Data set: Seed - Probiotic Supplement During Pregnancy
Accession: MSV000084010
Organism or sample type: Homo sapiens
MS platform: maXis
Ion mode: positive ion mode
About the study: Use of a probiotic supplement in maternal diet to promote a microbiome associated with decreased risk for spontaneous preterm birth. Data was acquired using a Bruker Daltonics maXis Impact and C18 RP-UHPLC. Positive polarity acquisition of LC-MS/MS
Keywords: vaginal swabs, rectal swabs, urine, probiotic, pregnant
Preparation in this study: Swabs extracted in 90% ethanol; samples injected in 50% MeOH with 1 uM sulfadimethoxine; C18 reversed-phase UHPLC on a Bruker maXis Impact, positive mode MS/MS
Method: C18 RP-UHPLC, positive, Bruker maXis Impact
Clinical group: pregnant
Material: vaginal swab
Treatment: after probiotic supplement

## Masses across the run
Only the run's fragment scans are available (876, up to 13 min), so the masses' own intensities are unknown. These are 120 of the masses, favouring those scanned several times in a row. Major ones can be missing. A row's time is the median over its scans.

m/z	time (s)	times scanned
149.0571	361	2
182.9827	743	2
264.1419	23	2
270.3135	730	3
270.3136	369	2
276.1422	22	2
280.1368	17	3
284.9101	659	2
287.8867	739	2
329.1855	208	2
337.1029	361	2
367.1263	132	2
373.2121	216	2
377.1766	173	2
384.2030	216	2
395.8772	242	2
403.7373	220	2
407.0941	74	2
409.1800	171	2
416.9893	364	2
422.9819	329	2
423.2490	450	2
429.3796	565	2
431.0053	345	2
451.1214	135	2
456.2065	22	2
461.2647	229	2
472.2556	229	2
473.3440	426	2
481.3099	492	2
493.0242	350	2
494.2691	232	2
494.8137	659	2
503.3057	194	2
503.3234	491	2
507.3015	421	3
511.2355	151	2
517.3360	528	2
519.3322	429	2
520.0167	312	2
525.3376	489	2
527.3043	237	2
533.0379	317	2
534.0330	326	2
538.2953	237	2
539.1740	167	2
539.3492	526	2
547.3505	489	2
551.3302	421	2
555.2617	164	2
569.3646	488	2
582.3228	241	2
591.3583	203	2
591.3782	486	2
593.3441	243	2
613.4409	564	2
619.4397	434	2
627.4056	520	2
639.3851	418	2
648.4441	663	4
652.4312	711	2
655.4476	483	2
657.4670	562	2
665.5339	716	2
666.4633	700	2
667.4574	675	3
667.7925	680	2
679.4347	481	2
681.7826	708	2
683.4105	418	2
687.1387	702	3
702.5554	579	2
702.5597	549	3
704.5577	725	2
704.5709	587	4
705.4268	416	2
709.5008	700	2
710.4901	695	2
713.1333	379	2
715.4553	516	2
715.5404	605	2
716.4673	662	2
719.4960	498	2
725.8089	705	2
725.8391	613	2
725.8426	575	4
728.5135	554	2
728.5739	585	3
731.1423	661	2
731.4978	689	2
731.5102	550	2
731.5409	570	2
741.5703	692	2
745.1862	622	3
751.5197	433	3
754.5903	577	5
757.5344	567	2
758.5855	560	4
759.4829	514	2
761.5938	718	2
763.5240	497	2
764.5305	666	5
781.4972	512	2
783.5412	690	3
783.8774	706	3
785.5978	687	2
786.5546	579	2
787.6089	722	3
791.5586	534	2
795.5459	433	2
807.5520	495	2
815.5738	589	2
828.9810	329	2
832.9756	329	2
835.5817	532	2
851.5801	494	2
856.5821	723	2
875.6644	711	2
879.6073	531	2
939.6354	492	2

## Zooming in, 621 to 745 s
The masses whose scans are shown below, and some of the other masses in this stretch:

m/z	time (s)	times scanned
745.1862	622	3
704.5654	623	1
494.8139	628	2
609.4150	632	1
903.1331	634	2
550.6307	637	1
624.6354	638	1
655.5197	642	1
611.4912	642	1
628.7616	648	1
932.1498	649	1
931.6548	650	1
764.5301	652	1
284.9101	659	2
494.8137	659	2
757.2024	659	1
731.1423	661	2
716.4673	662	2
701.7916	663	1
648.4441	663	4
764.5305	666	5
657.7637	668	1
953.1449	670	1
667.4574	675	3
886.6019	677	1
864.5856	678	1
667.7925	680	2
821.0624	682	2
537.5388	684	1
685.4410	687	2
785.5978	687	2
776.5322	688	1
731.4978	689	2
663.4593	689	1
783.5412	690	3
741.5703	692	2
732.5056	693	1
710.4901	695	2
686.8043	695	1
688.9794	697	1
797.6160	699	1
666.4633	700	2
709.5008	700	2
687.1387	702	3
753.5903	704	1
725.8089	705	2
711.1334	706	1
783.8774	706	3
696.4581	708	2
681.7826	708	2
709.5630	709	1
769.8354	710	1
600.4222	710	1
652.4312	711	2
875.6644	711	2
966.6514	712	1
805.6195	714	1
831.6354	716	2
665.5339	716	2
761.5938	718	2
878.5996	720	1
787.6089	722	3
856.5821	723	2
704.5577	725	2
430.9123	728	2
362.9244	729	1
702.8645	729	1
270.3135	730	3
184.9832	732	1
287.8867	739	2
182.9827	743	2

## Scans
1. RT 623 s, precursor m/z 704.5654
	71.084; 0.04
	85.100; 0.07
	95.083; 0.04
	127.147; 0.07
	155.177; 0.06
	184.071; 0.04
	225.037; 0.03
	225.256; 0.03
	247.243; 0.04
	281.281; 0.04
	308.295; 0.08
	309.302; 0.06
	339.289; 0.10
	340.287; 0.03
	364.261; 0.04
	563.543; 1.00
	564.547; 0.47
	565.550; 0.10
Composition C39H79NO7P+; not identified further. Estimated probability 0.99. Class: Glycerophospholipids.
Fragment ions: 563.543 C37H71O3+; 339.289 C21H39O3+; 308.295 C20H38NO+; 281.281 C19H37O+; 247.243 C18H31+; 127.147 C9H19+; 85.100 C6H13+; 71.084 C5H11+

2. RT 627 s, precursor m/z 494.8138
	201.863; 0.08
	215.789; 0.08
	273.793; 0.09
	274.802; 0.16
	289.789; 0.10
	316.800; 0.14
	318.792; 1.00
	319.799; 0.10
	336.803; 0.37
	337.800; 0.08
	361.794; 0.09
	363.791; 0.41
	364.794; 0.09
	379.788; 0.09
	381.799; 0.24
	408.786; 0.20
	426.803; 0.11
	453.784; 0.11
Likely inorganic or metal-containing ion. Estimated probability 0.80.

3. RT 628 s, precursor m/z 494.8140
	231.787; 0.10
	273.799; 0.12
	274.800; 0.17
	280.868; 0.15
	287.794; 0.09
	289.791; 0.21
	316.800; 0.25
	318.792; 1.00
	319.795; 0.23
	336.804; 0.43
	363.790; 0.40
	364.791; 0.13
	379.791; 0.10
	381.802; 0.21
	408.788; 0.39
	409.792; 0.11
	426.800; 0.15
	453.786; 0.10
Likely inorganic or metal-containing ion. Estimated probability 0.80.

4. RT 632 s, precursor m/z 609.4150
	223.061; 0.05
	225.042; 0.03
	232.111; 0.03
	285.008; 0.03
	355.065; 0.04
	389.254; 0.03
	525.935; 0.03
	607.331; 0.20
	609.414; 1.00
Likely siloxane background ion. This scan alone may not settle the call. Estimated probability 0.93.

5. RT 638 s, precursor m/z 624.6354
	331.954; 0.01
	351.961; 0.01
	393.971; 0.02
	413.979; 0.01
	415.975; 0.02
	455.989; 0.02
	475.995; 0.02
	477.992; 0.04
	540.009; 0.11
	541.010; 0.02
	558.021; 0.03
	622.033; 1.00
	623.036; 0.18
Best ion formula, uncertain: C40H82NO3+. Much of the strong signal is not assigned to this ion.

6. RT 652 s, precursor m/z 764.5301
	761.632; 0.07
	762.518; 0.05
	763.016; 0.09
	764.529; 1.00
Best ion formula, uncertain: C43H75NO8P+. This scan alone may not settle the call.

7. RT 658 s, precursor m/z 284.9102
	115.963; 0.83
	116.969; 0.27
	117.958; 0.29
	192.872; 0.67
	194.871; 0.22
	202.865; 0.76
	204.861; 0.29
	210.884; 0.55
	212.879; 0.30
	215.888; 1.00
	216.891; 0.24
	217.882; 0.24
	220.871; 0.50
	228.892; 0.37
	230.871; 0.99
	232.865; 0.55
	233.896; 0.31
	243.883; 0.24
Likely inorganic or metal-containing ion. Estimated probability 0.80.

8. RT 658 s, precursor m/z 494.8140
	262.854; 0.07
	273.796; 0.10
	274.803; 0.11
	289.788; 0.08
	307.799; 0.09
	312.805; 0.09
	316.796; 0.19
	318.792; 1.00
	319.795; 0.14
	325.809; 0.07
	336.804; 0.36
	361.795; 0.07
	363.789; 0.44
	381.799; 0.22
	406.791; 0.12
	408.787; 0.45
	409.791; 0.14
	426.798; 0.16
Likely inorganic or metal-containing ion. Estimated probability 0.80.

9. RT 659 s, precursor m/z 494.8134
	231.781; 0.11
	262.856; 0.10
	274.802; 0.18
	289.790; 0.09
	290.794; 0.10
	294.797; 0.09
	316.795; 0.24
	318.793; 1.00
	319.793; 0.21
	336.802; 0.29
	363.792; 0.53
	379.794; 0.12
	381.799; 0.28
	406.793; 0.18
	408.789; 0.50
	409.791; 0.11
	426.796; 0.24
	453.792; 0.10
Likely inorganic or metal-containing ion. Estimated probability 0.80.

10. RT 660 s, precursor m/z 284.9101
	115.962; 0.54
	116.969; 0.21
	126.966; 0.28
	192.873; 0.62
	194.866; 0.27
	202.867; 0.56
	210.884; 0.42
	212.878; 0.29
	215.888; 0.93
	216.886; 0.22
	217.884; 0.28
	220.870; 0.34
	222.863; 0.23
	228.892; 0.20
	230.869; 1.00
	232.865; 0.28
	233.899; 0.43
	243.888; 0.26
Likely inorganic or metal-containing ion. Estimated probability 0.80.

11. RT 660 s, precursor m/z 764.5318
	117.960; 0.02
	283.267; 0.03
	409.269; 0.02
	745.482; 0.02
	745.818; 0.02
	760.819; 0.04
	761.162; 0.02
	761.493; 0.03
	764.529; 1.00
Best ion formula, uncertain: C43H75NO8P+. This scan alone may not settle the call.

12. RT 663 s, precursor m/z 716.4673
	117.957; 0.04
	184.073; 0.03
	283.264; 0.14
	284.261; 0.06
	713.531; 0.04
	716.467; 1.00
Ranked ion formulas (unconfirmed): C36H72KNO8P+, score 0.14. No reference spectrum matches.

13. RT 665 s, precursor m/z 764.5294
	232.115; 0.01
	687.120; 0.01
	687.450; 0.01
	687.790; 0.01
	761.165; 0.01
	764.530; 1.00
Best ion formula, uncertain: C43H75NO8P+. This scan alone may not settle the call.

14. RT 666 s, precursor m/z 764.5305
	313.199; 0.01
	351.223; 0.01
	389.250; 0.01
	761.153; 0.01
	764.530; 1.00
Best ion formula, uncertain: C43H75NO8P+. This scan alone may not settle the call. Estimated probability 0.63.

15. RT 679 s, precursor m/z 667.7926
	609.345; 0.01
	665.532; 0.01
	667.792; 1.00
Likely inorganic or metal-containing ion. This scan alone may not settle the call. Estimated probability 0.54.

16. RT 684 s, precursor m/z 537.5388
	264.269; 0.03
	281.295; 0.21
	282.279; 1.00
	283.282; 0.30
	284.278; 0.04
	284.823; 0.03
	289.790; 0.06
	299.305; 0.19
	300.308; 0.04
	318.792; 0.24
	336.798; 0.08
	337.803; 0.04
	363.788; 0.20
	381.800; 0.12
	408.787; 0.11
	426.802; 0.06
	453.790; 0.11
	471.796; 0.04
Tentatively N-[2-(hexadecanoylamino)ethyl]hexadecanamide, CCCCCCCCCCCCCCCC(=O)NCCNC(=O)CCCCCCCCCCCCCCC or a related isomer (C34H68N2O2, [M+H]+). Estimated probability 0.65. Class: Fatty Acyls.
Fragment ions: 299.305 C18H39N2O+; 282.279 C18H36NO+; 281.295 C18H37N2+

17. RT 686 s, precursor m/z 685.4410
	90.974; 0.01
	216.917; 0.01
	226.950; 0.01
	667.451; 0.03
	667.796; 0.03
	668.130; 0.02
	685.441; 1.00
Best ion formula, uncertain: C42H63NaO4P+. Another ion of the same compound would help confirm this.

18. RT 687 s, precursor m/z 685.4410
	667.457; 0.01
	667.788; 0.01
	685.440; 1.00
Composition C42H63NaO4P+; not identified further. Another ion of the same compound would help confirm this.

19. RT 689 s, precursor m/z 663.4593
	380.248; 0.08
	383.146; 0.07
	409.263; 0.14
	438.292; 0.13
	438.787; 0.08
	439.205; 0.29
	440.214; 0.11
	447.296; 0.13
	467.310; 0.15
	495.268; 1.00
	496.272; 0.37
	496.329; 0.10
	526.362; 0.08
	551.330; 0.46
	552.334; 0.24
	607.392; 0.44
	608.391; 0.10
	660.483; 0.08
C42H63O4P, [M+H]+: Tris(2,4-di-tert-butylphenyl)phosphate or an isomer (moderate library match). c1c(C(C)(C)C)ccc(OP(=O)(Oc2ccc(C(C)(C)C)cc2C(C)(C)C)Oc2ccc(C(C)(C)C)cc2C(C)(C)C)c1C(C)(C)C. Compound class: Organic acids and derivatives / Organic phosphoric acids and derivatives.
Fragment ions: 607.392 C38H56O4P+; 551.330 C34H48O4P+; 495.268 C30H40O4P+; 439.205 C26H32O4P+

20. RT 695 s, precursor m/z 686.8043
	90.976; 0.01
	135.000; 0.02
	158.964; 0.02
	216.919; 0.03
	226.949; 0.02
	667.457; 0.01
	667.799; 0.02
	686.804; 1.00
Likely inorganic or metal-containing ion. Estimated probability 0.80.

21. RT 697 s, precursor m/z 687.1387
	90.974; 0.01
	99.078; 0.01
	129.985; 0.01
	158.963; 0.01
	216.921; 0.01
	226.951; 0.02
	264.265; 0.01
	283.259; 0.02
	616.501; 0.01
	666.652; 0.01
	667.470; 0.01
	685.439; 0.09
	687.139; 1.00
Likely inorganic or metal-containing ion. This scan alone may not settle the call. Estimated probability 0.75.

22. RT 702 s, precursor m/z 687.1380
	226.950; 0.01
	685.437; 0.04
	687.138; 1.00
Likely inorganic or metal-containing ion. This scan alone may not settle the call. Estimated probability 0.78.

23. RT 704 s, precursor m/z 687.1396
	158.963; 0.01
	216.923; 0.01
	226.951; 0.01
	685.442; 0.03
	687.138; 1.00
Likely inorganic or metal-containing ion. This scan alone may not settle the call. Estimated probability 0.78.

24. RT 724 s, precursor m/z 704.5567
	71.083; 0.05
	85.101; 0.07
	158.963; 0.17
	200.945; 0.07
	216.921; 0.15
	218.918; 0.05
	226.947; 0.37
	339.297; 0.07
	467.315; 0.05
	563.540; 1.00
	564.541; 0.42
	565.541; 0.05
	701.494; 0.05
Mass differences fit C2H8NO4P to 563.540. Fragments with one fitting formula: 85.101 C6H13+. No formula scored well. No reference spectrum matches.

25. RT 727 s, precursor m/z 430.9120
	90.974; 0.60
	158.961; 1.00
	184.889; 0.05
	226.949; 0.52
Likely salt cluster ion. Estimated probability 0.80.

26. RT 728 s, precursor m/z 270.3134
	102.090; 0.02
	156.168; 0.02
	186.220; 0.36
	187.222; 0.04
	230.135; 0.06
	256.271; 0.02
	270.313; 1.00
Composition C18H40N+; not identified further. Estimated probability 0.97. Class: Organonitrogen compounds. This scan alone may not settle the call.
Fragment ions: 186.220 C12H28N+

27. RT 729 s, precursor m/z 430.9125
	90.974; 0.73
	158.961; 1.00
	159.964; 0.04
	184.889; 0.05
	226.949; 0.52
Likely salt cluster ion. Estimated probability 0.80.

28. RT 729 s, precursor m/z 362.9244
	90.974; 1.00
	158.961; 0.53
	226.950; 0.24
Likely salt cluster ion. Estimated probability 0.80.

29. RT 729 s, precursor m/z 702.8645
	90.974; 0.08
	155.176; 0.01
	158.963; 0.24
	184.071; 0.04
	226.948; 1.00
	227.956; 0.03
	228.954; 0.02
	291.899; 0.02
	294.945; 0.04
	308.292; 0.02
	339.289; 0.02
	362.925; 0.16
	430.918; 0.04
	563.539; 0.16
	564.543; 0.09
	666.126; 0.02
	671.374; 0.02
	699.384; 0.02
Likely salt cluster ion. This scan alone may not settle the call. Estimated probability 0.54.

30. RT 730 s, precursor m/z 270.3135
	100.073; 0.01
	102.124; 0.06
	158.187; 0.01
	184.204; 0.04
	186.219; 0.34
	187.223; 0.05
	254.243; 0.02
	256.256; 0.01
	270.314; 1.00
Composition C18H40N+; not identified further. This scan alone may not settle the call.

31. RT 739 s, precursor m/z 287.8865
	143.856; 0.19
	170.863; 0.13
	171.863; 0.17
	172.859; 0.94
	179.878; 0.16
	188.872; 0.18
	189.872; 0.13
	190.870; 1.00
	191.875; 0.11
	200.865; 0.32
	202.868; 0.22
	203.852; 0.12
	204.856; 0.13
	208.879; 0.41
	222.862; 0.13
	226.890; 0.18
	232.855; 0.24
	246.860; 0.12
Likely inorganic or metal-containing ion. Estimated probability 0.80.

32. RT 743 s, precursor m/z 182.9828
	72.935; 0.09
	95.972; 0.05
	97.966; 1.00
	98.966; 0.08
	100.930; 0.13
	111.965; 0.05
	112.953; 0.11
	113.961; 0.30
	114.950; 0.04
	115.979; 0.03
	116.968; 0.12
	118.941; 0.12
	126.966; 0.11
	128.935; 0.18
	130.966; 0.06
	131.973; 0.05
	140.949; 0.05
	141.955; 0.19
Likely inorganic or metal-containing ion. Estimated probability 0.80.

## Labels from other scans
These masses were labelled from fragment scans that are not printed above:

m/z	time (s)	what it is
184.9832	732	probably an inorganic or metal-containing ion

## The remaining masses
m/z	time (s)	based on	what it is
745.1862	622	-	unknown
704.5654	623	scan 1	C39H79NO7P+
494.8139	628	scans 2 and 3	probably an inorganic or metal-containing ion
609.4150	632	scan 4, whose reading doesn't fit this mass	unknown
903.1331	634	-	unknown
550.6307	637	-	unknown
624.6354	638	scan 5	tentatively C40H82NO3+ (the spectrum may be mixed)
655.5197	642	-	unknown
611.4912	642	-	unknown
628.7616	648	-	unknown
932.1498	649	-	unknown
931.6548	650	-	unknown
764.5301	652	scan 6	tentatively C43H75NO8P+
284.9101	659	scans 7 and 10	probably an inorganic or metal-containing ion
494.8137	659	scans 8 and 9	probably an inorganic or metal-containing ion
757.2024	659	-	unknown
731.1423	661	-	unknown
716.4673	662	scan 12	unknown
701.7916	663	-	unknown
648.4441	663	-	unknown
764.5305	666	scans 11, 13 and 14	tentatively C43H75NO8P+
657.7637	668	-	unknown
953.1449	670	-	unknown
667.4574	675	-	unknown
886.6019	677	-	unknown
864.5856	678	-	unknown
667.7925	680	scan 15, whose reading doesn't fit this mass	unknown
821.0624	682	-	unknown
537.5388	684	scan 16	tentatively N-[2-(hexadecanoylamino)ethyl]hexadecanamide or an isomer, C34H68N2O2 [M+H]+, usually a lab contaminant
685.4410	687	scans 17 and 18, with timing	probably [M+Na]+ of the molecule that gives 663.4593 (tentatively Tris(2,4-di-tert-butylphenyl)phosphate or an isomer), usually a lab contaminant
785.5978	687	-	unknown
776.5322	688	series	likely an ethoxylated polymer, in a series with steps of C2H4O
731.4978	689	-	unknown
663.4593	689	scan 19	tentatively Tris(2,4-di-tert-butylphenyl)phosphate or an isomer, C42H63O4P [M+H]+, usually a lab contaminant
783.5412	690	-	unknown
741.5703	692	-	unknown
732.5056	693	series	likely an ethoxylated polymer, in a series with steps of C2H4O
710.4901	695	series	likely an ethoxylated polymer, in a series with steps of C2H4O
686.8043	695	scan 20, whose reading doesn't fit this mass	unknown
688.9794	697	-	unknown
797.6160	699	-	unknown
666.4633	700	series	likely an ethoxylated polymer, in a series with steps of C2H4O
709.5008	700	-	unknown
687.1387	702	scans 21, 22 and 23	probably an inorganic or metal-containing ion
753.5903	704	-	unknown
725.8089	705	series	likely an ethoxylated polymer, in a series with steps of C2H4O
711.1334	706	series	likely an ethoxylated polymer, in a series with steps of C2H4O
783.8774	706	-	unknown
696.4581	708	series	likely an ethoxylated polymer, in a series with steps of C2H4O
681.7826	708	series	likely an ethoxylated polymer, in a series with steps of C2H4O
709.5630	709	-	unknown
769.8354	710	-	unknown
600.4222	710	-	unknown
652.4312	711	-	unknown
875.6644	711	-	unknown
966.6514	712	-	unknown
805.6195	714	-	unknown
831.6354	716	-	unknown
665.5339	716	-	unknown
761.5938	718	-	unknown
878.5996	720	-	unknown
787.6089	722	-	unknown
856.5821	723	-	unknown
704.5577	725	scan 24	unknown
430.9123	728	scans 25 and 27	probably a salt cluster ion
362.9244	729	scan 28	probably a salt cluster ion
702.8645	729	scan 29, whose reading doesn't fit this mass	unknown
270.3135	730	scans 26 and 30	probably C18H40N+
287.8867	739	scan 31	probably an inorganic or metal-containing ion
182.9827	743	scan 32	probably an inorganic or metal-containing ion

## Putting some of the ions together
- At 689 s, 2 masses probably come from one molecule, tentatively Tris(2,4-di-tert-butylphenyl)phosphate or an isomer (C42H63O4P), usually a lab contaminant: 663.4593 [M+H]+ and 685.4410 [M+Na]+.